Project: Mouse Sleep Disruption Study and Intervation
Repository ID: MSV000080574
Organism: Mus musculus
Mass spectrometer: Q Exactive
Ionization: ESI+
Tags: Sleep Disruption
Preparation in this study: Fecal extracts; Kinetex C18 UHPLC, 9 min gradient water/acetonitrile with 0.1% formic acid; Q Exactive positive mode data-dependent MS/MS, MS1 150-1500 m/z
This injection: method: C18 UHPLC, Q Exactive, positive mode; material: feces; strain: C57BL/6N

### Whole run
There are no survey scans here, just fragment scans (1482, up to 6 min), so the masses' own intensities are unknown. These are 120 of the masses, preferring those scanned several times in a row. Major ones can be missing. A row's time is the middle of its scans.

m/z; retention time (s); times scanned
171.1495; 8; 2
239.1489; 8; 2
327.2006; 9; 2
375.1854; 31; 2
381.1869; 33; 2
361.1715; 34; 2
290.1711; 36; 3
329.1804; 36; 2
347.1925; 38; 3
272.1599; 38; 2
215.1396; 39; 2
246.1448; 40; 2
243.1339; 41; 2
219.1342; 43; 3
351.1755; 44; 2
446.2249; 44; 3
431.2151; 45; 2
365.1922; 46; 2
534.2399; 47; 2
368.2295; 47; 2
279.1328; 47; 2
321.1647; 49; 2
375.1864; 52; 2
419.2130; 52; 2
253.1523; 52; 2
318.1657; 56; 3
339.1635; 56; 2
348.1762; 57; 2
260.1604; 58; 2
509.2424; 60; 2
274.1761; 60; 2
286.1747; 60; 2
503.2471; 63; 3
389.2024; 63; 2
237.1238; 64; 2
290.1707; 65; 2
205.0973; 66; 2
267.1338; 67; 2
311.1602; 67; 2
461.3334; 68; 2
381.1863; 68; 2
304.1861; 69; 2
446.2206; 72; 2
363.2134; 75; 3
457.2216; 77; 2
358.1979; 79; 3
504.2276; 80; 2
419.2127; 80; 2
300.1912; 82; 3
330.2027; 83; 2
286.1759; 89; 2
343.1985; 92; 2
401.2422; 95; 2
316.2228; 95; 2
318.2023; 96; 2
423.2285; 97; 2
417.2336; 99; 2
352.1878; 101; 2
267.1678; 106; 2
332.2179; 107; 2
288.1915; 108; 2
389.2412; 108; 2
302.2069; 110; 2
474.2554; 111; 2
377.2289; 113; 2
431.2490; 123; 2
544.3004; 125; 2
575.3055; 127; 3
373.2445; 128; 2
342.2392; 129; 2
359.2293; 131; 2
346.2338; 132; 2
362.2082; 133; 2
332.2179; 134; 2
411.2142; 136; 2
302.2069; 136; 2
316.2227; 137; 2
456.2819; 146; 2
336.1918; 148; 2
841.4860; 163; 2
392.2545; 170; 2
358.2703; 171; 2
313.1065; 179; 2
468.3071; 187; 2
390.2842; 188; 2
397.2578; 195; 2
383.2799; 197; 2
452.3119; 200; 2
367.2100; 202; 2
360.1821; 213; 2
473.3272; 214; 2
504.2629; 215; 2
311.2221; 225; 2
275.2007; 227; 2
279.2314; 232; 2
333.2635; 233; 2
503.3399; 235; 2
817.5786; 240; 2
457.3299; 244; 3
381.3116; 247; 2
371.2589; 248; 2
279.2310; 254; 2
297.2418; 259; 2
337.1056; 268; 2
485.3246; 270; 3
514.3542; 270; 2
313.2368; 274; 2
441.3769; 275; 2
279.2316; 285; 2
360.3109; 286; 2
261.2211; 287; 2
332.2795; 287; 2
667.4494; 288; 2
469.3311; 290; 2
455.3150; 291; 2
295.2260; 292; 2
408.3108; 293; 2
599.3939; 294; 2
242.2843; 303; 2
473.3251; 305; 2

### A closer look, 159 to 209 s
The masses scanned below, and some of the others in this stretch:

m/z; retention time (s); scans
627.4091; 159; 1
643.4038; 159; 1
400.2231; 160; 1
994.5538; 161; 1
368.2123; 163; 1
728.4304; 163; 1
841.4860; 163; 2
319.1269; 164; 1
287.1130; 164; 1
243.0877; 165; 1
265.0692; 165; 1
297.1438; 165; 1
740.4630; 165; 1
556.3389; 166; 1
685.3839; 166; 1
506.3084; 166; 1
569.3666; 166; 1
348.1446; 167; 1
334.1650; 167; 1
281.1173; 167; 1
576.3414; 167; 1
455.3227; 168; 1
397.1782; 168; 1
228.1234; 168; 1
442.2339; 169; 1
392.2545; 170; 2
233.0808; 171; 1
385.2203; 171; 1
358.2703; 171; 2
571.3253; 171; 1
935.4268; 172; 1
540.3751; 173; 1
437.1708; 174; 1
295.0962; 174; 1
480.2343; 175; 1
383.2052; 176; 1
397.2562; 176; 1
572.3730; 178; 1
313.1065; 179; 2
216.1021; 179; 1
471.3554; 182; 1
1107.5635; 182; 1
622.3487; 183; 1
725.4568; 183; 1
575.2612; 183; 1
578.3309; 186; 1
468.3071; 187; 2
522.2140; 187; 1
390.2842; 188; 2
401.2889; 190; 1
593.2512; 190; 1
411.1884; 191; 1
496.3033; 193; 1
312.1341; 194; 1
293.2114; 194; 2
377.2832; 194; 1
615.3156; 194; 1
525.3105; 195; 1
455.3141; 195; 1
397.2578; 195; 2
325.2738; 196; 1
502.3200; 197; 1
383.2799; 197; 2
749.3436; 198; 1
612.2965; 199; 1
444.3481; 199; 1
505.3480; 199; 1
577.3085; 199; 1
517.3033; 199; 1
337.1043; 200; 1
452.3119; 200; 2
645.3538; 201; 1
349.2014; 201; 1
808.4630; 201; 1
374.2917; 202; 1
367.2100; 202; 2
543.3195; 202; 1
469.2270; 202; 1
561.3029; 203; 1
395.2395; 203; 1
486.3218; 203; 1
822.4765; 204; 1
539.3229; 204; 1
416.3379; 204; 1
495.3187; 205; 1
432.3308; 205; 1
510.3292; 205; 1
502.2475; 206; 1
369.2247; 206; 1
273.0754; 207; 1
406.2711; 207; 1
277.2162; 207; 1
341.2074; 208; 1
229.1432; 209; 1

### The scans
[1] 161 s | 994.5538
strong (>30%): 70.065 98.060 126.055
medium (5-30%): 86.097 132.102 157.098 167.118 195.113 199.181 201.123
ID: Small ions: 86.097 C5H12N+, 70.065 C4H8N+. Often a marker: 86.097 (leucine or isoleucine immonium), 70.065 (proline immonium); isomers are possible.

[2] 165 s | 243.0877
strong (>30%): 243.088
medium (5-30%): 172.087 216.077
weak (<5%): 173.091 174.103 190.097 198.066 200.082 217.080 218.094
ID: Putatively lumichrome (C12H10N4O2, [M+H]+): Cc1cc2nc3[nH]c(=O)[nH]c(=O)c3nc2cc1C. (Pteridines and derivatives).
Fragment ions: 243.088 = precursor; 216.077 = C11H10N3O2+ (loss of HCN); 200.082 = C11H10N3O+ (loss of HNCO); 198.066 = C11H8N3O+ (loss of CH3NO); 172.087 = C10H10N3+ (loss of C2HNO2)

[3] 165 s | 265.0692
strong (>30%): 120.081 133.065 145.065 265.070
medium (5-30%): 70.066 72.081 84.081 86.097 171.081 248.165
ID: Appears at about the same time as scan 2, and the two masses fit one molecule, C12H10N4O2, as [M+H]+ there and [M+Na]+ here. That would make the ion C12H10N4NaO2+.

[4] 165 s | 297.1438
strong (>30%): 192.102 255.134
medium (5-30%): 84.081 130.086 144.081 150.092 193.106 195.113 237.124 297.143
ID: Likely formula C14H20N2O5 ([M+H]+, ion C14H21N2O5+). (p = 0.90). Likely class: Carboxylic acids and derivatives.
Fragment ions: 297.143 = precursor; 255.134 = C12H19N2O4+ (loss of C2H2O); 237.124 = C12H17N2O3+ (loss of C2H4O2); 195.113 = C10H15N2O2+; 192.102 = C11H14NO2+; 150.092 = C9H12NO+; 144.081 = C10H10N+; 130.086 = C6H12NO2+; 84.081 = C5H10N+

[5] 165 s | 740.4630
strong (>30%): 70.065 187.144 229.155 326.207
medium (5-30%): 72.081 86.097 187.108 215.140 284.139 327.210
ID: Best ion formula, uncertain: C32H70NO17+. (p = 0.87). Likely class: Organooxygen compounds. A better scan would help confirm this.
Fragment ions: 326.207 = C18H30O5+•; 284.139 = C18H20O3+•

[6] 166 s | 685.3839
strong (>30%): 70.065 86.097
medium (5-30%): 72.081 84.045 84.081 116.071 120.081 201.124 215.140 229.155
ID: Small ions: 116.071 C5H10NO2+, 86.097 C5H12N+, 84.081 C5H10N+, 84.045 C4H6NO+, 72.081 C4H10N+, 70.065 C4H8N+. Often a marker: 86.097 (leucine or isoleucine immonium), 84.081 (lysine or pipecolate immonium), 70.065 (proline immonium); isomers are possible.

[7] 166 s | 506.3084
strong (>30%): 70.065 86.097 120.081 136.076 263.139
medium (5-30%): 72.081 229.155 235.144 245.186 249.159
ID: Best ion formula, uncertain: C23H44N3O9+. The call may need more than this one scan. (p = 0.59).
Fragment ions: 263.139 = C14H19N2O3+; 249.159 = C14H21N2O2+; 245.186 = C12H25N2O3+; 235.144 = C13H19N2O2+; 229.155 = C11H21N2O3+; 136.076 = C8H10NO+; 86.097 = C5H12N+; 72.081 = C4H10N+; 70.065 = C4H8N+

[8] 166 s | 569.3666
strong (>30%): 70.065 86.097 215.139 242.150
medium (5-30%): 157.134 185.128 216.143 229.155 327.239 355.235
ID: Likely formula C27H48N6O7 ([M+H]+, ion C27H49N6O7+). A better scan would help confirm this. (p = 0.80).
Fragment ions: 355.235 = C17H31N4O4+; 327.239 = C16H31N4O3+; 242.150 = C11H20N3O3+; 229.155 = C11H21N2O3+; 215.139 = C10H19N2O3+; 185.128 = C9H17N2O2+; 157.134 = C8H17N2O+; 86.097 = C5H12N+; 70.065 = C4H8N+

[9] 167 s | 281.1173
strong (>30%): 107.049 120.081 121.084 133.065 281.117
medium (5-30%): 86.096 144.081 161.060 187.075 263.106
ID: Precursor loses H2O to 263.106. Small ions: 144.081 C10H10N+, 86.096 C5H12N+. Often a marker: 86.096 (leucine or isoleucine immonium); isomers are possible.

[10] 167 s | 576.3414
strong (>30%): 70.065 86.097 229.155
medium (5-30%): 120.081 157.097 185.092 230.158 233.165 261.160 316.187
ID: [M+H]+ of C29H45N5O7; a weak lead is CCC(C)C(NC(=O)C(CO)NC(=O)C1CCCN1C(=O)C(CC(C)C)NC(=O)C(N)Cc1ccccc1)C(=O)O or something close to it. (p = 0.52). Likely class: Polypeptides.
Fragment ions: 316.187 = C14H26N3O5+; 261.160 = C15H21N2O2+; 233.165 = C14H21N2O+; 229.155 = C11H21N2O3+; 185.092 = C8H13N2O3+; 157.097 = C7H13N2O2+; 86.097 = C5H12N+; 70.065 = C4H8N+

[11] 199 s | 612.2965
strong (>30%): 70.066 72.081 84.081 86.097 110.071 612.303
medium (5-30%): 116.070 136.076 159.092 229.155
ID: Small ions: 116.070 C5H10NO2+, 86.097 C5H12N+, 84.081 C5H10N+, 72.081 C4H10N+, 70.066 C4H8N+. Often a marker: 86.097 (leucine or isoleucine immonium), 84.081 (lysine or pipecolate immonium), 70.066 (proline immonium); isomers are possible.

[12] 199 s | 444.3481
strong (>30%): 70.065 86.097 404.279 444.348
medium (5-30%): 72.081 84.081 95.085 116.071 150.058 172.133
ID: Best ion formula, uncertain: C28H46NO3+. (p = 0.72).
Fragment ions: 444.348 = precursor; 172.133 = C9H18NO2+; 116.071 = C5H10NO2+; 95.085 = C7H11+; 86.097 = C5H12N+; 84.081 = C5H10N+; 72.081 = C4H10N+; 70.065 = C4H8N+

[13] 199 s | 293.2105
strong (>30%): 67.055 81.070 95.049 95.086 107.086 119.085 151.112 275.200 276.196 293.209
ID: Precursor loses H2O to 275.200. Small ions: 119.085 C9H11+, 107.086 C8H11+, 95.086 C7H11+, 81.070 C6H9+, 67.055 C5H7+.

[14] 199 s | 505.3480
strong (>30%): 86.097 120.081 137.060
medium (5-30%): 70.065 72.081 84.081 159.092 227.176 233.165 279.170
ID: Tentative formulas, best first: C25H49N2O8+, score 0.18. Small ions: 159.092 C10H11N2+, 86.097 C5H12N+, 84.081 C5H10N+, 72.081 C4H10N+, 70.065 C4H8N+. Often a marker: 86.097 (leucine or isoleucine immonium), 70.065 (proline immonium); isomers are possible.

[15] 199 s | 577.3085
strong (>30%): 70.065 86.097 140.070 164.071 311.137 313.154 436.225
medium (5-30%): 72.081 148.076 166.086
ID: Small ions: 86.097 C5H12N+, 72.081 C4H10N+, 70.065 C4H8N+. Often a marker: 86.097 (leucine or isoleucine immonium), 70.065 (proline immonium); isomers are possible.

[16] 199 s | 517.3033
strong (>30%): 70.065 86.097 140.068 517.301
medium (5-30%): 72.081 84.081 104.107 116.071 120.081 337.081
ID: Small ions: 116.071 C5H10NO2+, 104.107 C5H14NO+, 86.097 C5H12N+, 84.081 C5H10N+, 72.081 C4H10N+, 70.065 C4H8N+. Often a marker: 104.107 (choline), 86.097 (leucine or isoleucine immonium), 84.081 (lysine or pipecolate immonium); isomers are possible.

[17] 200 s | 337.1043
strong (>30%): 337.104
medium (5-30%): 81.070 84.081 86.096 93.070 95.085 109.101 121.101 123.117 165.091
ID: Tentative formulas, best first: C16H21N2O2S2+, score 0.09. Small ions: 123.117 C9H15+, 121.101 C9H13+, 109.101 C8H13+, 95.085 C7H11+, 93.070 C7H9+, 86.096 C5H12N+, 84.081 C5H10N+, 81.070 C6H9+. Often a marker: 86.096 (leucine or isoleucine immonium), 84.081 (lysine or pipecolate immonium); isomers are possible.

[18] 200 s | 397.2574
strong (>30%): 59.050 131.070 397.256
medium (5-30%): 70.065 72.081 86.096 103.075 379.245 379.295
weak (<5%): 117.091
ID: Small ions: 86.096 C5H12N+, 72.081 C4H10N+, 70.065 C4H8N+, 59.050 C3H7O+. Often a marker: 70.065 (proline immonium); isomers are possible.

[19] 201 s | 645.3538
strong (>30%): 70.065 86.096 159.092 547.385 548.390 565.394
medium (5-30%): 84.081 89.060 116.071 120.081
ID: Small ions: 159.092 C10H11N2+, 116.071 C5H10NO2+, 89.060 C4H9O2+, 86.096 C5H12N+, 84.081 C5H10N+, 70.065 C4H8N+. Often a marker: 159.092 (tryptophan immonium), 89.060 (polyethylene glycol unit), 86.096 (leucine or isoleucine immonium); isomers are possible.

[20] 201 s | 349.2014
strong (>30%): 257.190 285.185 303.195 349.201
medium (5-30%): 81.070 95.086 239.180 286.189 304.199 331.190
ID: Precursor loses H2O to 331.190, CH2O2 to 303.195, CH2O2 + H2O to 285.185. Small ions: 95.086 C7H11+, 81.070 C6H9+.

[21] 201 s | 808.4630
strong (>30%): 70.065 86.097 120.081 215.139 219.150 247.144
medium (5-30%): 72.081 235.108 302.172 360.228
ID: Best ion formula, uncertain: C42H62N7O9+. (p = 0.59).
Fragment ions: 360.228 = C20H30N3O3+; 247.144 = C14H19N2O2+; 235.108 = C12H15N2O3+; 219.150 = C13H19N2O+; 215.139 = C10H19N2O3+; 86.097 = C5H12N+; 72.081 = C4H10N+; 70.065 = C4H8N+

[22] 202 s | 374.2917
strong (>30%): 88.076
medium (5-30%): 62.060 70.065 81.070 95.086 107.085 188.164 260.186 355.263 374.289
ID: Likely formula C20H39NO5 ([M+H]+, ion C20H40NO5+). A better scan would help confirm this. (p = 0.72).
Fragment ions: 374.289 = precursor; 260.186 = C13H26NO4+; 188.164 = C10H22NO2+; 107.085 = C8H11+; 95.086 = C7H11+; 88.076 = C4H10NO+; 81.070 = C6H9+; 70.065 = C4H8N+; 62.060 = C2H8NO+

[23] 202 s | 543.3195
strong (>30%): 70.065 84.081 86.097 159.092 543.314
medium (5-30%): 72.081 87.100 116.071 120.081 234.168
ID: Small ions: 116.071 C5H10NO2+, 86.097 C5H12N+, 84.081 C5H10N+, 72.081 C4H10N+, 70.065 C4H8N+. Often a marker: 86.097 (leucine or isoleucine immonium), 84.081 (lysine or pipecolate immonium), 70.065 (proline immonium); isomers are possible.

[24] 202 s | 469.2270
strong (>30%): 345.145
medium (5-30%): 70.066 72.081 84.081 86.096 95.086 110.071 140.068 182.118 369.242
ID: Small ions: 95.086 C7H11+, 86.096 C5H12N+, 84.081 C5H10N+, 72.081 C4H10N+, 70.066 C4H8N+. Often a marker: 70.066 (proline immonium); isomers are possible.

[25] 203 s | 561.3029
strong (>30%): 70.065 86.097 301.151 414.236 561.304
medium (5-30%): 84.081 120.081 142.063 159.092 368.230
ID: Best ion formula, uncertain: C30H42N4NaO5+. (p = 0.68).
Fragment ions: 561.304 = precursor; 414.236 = C21H33N3NaO4+; 368.230 = C20H31N3NaO2+; 159.092 = C10H11N2+; 142.063 = C8H9NNa+; 86.097 = C5H12N+; 84.081 = C5H10N+; 70.065 = C4H8N+

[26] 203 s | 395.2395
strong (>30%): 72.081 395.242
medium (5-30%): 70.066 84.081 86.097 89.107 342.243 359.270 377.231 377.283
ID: Tentative formulas, best first: C17H35N2O8+, score 0.16. Precursor loses H2O to 377.231. Small ions: 89.107 C4H13N2+, 86.097 C5H12N+, 84.081 C5H10N+, 72.081 C4H10N+, 70.066 C4H8N+. Often a marker: 86.097 (leucine or isoleucine immonium), 70.066 (proline immonium); isomers are possible.

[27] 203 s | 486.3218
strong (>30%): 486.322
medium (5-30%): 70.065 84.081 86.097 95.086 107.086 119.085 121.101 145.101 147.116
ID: Tentative formulas, best first: C29H44NO5+, score 0.83. Under C29H44NO5+: assigned ions: 147.116 C11H15+, 145.101 C11H13+, 121.101 C9H13+, 119.085 C9H11+, 107.086 C8H11+, 95.086 C7H11+, 86.097 C5H12N+, 84.081 C5H10N+, 70.065 C4H8N+.

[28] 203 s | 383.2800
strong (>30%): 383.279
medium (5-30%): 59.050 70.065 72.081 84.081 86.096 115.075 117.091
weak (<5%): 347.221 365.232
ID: Small ions: 86.096 C5H12N+, 84.081 C5H10N+, 72.081 C4H10N+, 70.065 C4H8N+, 59.050 C3H7O+. Often a marker: 86.096 (leucine or isoleucine immonium), 84.081 (lysine or pipecolate immonium), 70.065 (proline immonium); isomers are possible.

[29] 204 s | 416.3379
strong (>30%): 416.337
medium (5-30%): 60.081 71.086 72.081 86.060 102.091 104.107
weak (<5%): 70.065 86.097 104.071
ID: Best ion formula, uncertain: C23H46NO5+. A better scan would help confirm this. (p = 0.81).
Fragment ions: 416.337 = precursor; 104.107 = C5H14NO+; 104.071 = C4H10NO2+; 102.091 = C5H12NO+; 86.097 = C5H12N+; 86.060 = C4H8NO+; 72.081 = C4H10N+; 71.086 = C5H11+; 70.065 = C4H8N+; 60.081 = C3H10N+

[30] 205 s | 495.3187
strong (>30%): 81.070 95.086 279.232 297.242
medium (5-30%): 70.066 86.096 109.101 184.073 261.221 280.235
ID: Small ions: 109.101 C8H13+, 95.086 C7H11+, 86.096 C5H12N+, 81.070 C6H9+, 70.066 C4H8N+. Often a marker: 70.066 (proline immonium); isomers are possible.

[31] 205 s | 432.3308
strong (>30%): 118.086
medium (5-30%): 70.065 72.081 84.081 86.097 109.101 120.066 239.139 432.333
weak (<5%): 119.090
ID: Best ion formula, uncertain: C23H46NO6+. The call may need more than this one scan. (p = 0.58).
Fragment ions: 432.333 = precursor; 109.101 = C8H13+

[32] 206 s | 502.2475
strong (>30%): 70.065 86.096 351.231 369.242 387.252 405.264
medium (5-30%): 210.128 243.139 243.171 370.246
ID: Ion formula C24H40NO8S+; adduct and structure open. (p = 0.92).
Fragment ions: 405.264 = C24H37O5+ (loss of H3NO3S); 243.139 = C16H19O2+; 210.128 = C15H16N+

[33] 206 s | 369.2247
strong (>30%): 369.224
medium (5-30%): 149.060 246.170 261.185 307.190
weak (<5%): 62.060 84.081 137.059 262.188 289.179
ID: Small ions: 84.081 C5H10N+, 62.060 C2H8NO+. Often a marker: 84.081 (lysine or pipecolate immonium); isomers are possible.

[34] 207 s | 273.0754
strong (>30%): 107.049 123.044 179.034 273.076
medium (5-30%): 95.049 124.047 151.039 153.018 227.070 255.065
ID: Tentatively BIDD:ER0071, O=C1c2c(O)cc(O)cc2OCC1c1ccc(O)cc1 (C15H12O5, [M+H]+). (p = 0.53).
Fragment ions: 273.076 = precursor; 255.065 = C15H11O4+ (loss of H2O); 227.070 = C14H11O3+ (loss of CH2O2); 179.034 = C9H7O4+ (loss of C6H6O); 153.018 = C7H5O4+; 151.039 = C8H7O3+; 123.044 = C7H7O2+; 107.049 = C7H7O+; 95.049 = C6H7O+
Possible structures for C15H12O5 [M+H]+ (probability): 53% BIDD:ER0071, O=C1c2c(O)cc(O)cc2OCC1c1ccc(O)cc1; 18% 6-Hydroxydihydrodaidzein, O=C1c2cc(O)c(O)cc2OCC1c1ccc(O)cc1; 5% 8-Hydroxydihydrodaidzein, O=C1c2ccc(O)c(O)c2OCC1c1ccc(O)cc1; 4% 7,8-dihydroxy-3-(4-hydroxyphenyl)-3,4-dihydrochromen-2-one, O=C1Oc2c(ccc(O)c2O)CC1c1ccc(O)cc1; 20% other

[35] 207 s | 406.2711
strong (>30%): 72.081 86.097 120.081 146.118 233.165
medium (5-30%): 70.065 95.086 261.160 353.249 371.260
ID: Likely formula C22H35N3O4 ([M+H]+, ion C22H36N3O4+). (p = 0.80).
Fragment ions: 353.249 = C22H31N3O+•; 261.160 = C15H21N2O2+; 233.165 = C14H21N2O+; 146.118 = C7H16NO2+; 95.086 = C7H11+; 86.097 = C5H12N+; 72.081 = C4H10N+; 70.065 = C4H8N+

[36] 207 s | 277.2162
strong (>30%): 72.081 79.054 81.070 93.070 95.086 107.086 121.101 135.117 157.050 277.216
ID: Small ions: 135.117 C10H15+, 121.101 C9H13+, 107.086 C8H11+, 95.086 C7H11+, 93.070 C7H9+, 81.070 C6H9+, 79.054 C6H7+, 72.081 C4H10N+.

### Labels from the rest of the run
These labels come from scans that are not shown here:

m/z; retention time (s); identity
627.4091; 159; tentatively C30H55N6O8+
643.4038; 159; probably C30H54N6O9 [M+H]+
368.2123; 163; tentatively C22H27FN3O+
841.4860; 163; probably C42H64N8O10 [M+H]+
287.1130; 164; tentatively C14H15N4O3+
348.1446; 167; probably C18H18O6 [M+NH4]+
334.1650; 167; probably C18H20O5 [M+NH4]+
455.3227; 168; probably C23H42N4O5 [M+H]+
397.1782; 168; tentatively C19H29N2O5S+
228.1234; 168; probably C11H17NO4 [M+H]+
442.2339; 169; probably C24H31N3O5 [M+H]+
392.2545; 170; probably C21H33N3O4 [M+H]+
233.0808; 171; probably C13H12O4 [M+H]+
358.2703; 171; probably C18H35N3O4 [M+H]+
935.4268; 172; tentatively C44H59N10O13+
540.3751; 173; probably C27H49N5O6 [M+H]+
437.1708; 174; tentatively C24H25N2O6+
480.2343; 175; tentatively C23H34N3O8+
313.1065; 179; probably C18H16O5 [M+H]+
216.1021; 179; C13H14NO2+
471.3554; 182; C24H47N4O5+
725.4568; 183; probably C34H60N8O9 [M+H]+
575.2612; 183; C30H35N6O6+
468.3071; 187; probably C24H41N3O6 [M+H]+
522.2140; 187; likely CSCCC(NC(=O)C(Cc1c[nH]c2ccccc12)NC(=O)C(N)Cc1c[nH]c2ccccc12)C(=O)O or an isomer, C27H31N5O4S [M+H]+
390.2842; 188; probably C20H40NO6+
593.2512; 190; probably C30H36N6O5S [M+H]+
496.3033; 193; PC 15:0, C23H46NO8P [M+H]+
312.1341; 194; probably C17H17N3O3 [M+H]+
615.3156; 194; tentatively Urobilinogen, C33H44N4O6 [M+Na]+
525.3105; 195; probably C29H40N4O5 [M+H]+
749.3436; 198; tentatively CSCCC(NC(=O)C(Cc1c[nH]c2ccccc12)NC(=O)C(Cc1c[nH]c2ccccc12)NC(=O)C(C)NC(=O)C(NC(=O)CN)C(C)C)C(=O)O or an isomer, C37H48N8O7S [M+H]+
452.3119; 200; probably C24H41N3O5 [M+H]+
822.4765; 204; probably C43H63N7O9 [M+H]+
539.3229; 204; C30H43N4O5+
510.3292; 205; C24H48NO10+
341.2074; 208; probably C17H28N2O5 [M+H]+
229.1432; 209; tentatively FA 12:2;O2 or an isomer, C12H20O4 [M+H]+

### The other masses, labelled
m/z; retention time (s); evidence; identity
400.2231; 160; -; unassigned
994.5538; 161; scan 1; unassigned
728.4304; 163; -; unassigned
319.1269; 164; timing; probably [M+Na]+ of the molecule that gives 297.1438 (C14H20N2O5)
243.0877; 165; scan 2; putatively lumichrome, C12H10N4O2 [M+H]+
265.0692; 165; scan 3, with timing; probably [M+Na]+ of the molecule that gives 243.0877 (putatively lumichrome)
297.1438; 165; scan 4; probably C14H20N2O5 [M+H]+
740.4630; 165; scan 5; tentatively C32H70NO17+
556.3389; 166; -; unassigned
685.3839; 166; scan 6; unassigned
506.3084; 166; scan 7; tentatively C23H44N3O9+
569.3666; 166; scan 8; probably C27H48N6O7 [M+H]+
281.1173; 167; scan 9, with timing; probably [M+H-2H2O]+ of the molecule that gives 334.1650 (C18H20O5)
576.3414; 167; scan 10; tentatively CCC(C)C(NC(=O)C(CO)NC(=O)C1CCCN1C(=O)C(CC(C)C)NC(=O)C(N)Cc1ccccc1)C(=O)O or an isomer, C29H45N5O7 [M+H]+
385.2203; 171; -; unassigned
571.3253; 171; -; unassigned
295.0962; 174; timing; probably [M+H-H2O]+ of the molecule that gives 313.1065 (C18H16O5)
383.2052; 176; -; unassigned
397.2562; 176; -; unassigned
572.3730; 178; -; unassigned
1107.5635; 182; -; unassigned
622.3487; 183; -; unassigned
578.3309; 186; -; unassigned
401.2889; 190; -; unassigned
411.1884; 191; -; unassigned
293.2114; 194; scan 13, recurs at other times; unassigned (perhaps background, or a peak's tail)
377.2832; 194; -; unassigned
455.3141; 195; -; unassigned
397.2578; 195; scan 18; unassigned
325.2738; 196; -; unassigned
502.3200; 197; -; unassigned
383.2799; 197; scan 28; unassigned
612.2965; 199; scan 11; unassigned
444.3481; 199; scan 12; tentatively C28H46NO3+
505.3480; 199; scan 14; unassigned
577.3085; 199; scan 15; unassigned
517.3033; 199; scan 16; unassigned
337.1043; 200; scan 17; unassigned
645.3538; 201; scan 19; unassigned
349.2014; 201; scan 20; unassigned
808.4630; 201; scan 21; tentatively C42H62N7O9+
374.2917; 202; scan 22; probably C20H39NO5 [M+H]+
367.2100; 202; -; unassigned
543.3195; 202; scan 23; unassigned
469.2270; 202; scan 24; unassigned
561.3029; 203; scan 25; tentatively C30H42N4NaO5+
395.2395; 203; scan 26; unassigned
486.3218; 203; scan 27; unassigned
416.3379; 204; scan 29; tentatively C23H46NO5+
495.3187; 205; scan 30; unassigned
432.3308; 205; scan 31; tentatively C23H46NO6+
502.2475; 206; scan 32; C24H40NO8S+
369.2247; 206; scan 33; unassigned
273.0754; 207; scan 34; tentatively BIDD:ER0071, C15H12O5 [M+H]+
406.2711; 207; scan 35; probably C22H35N3O4 [M+H]+
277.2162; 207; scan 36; unassigned

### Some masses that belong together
- At 165 s, 2 masses probably come from one molecule, putatively lumichrome (C12H10N4O2): 243.0877 [M+H]+ and 265.0692 [M+Na]+.
- At 165 s, 2 masses probably come from one molecule, C14H20N2O5: 297.1438 [M+H]+ and 319.1269 [M+Na]+.
- At 167 s, 2 masses probably come from one molecule, C18H20O5: 334.1650 [M+NH4]+ and 281.1173 [M+H-2H2O]+.
- At 179 s, 2 masses probably come from one molecule, C18H16O5: 313.1065 [M+H]+ and 295.0962 [M+H-H2O]+.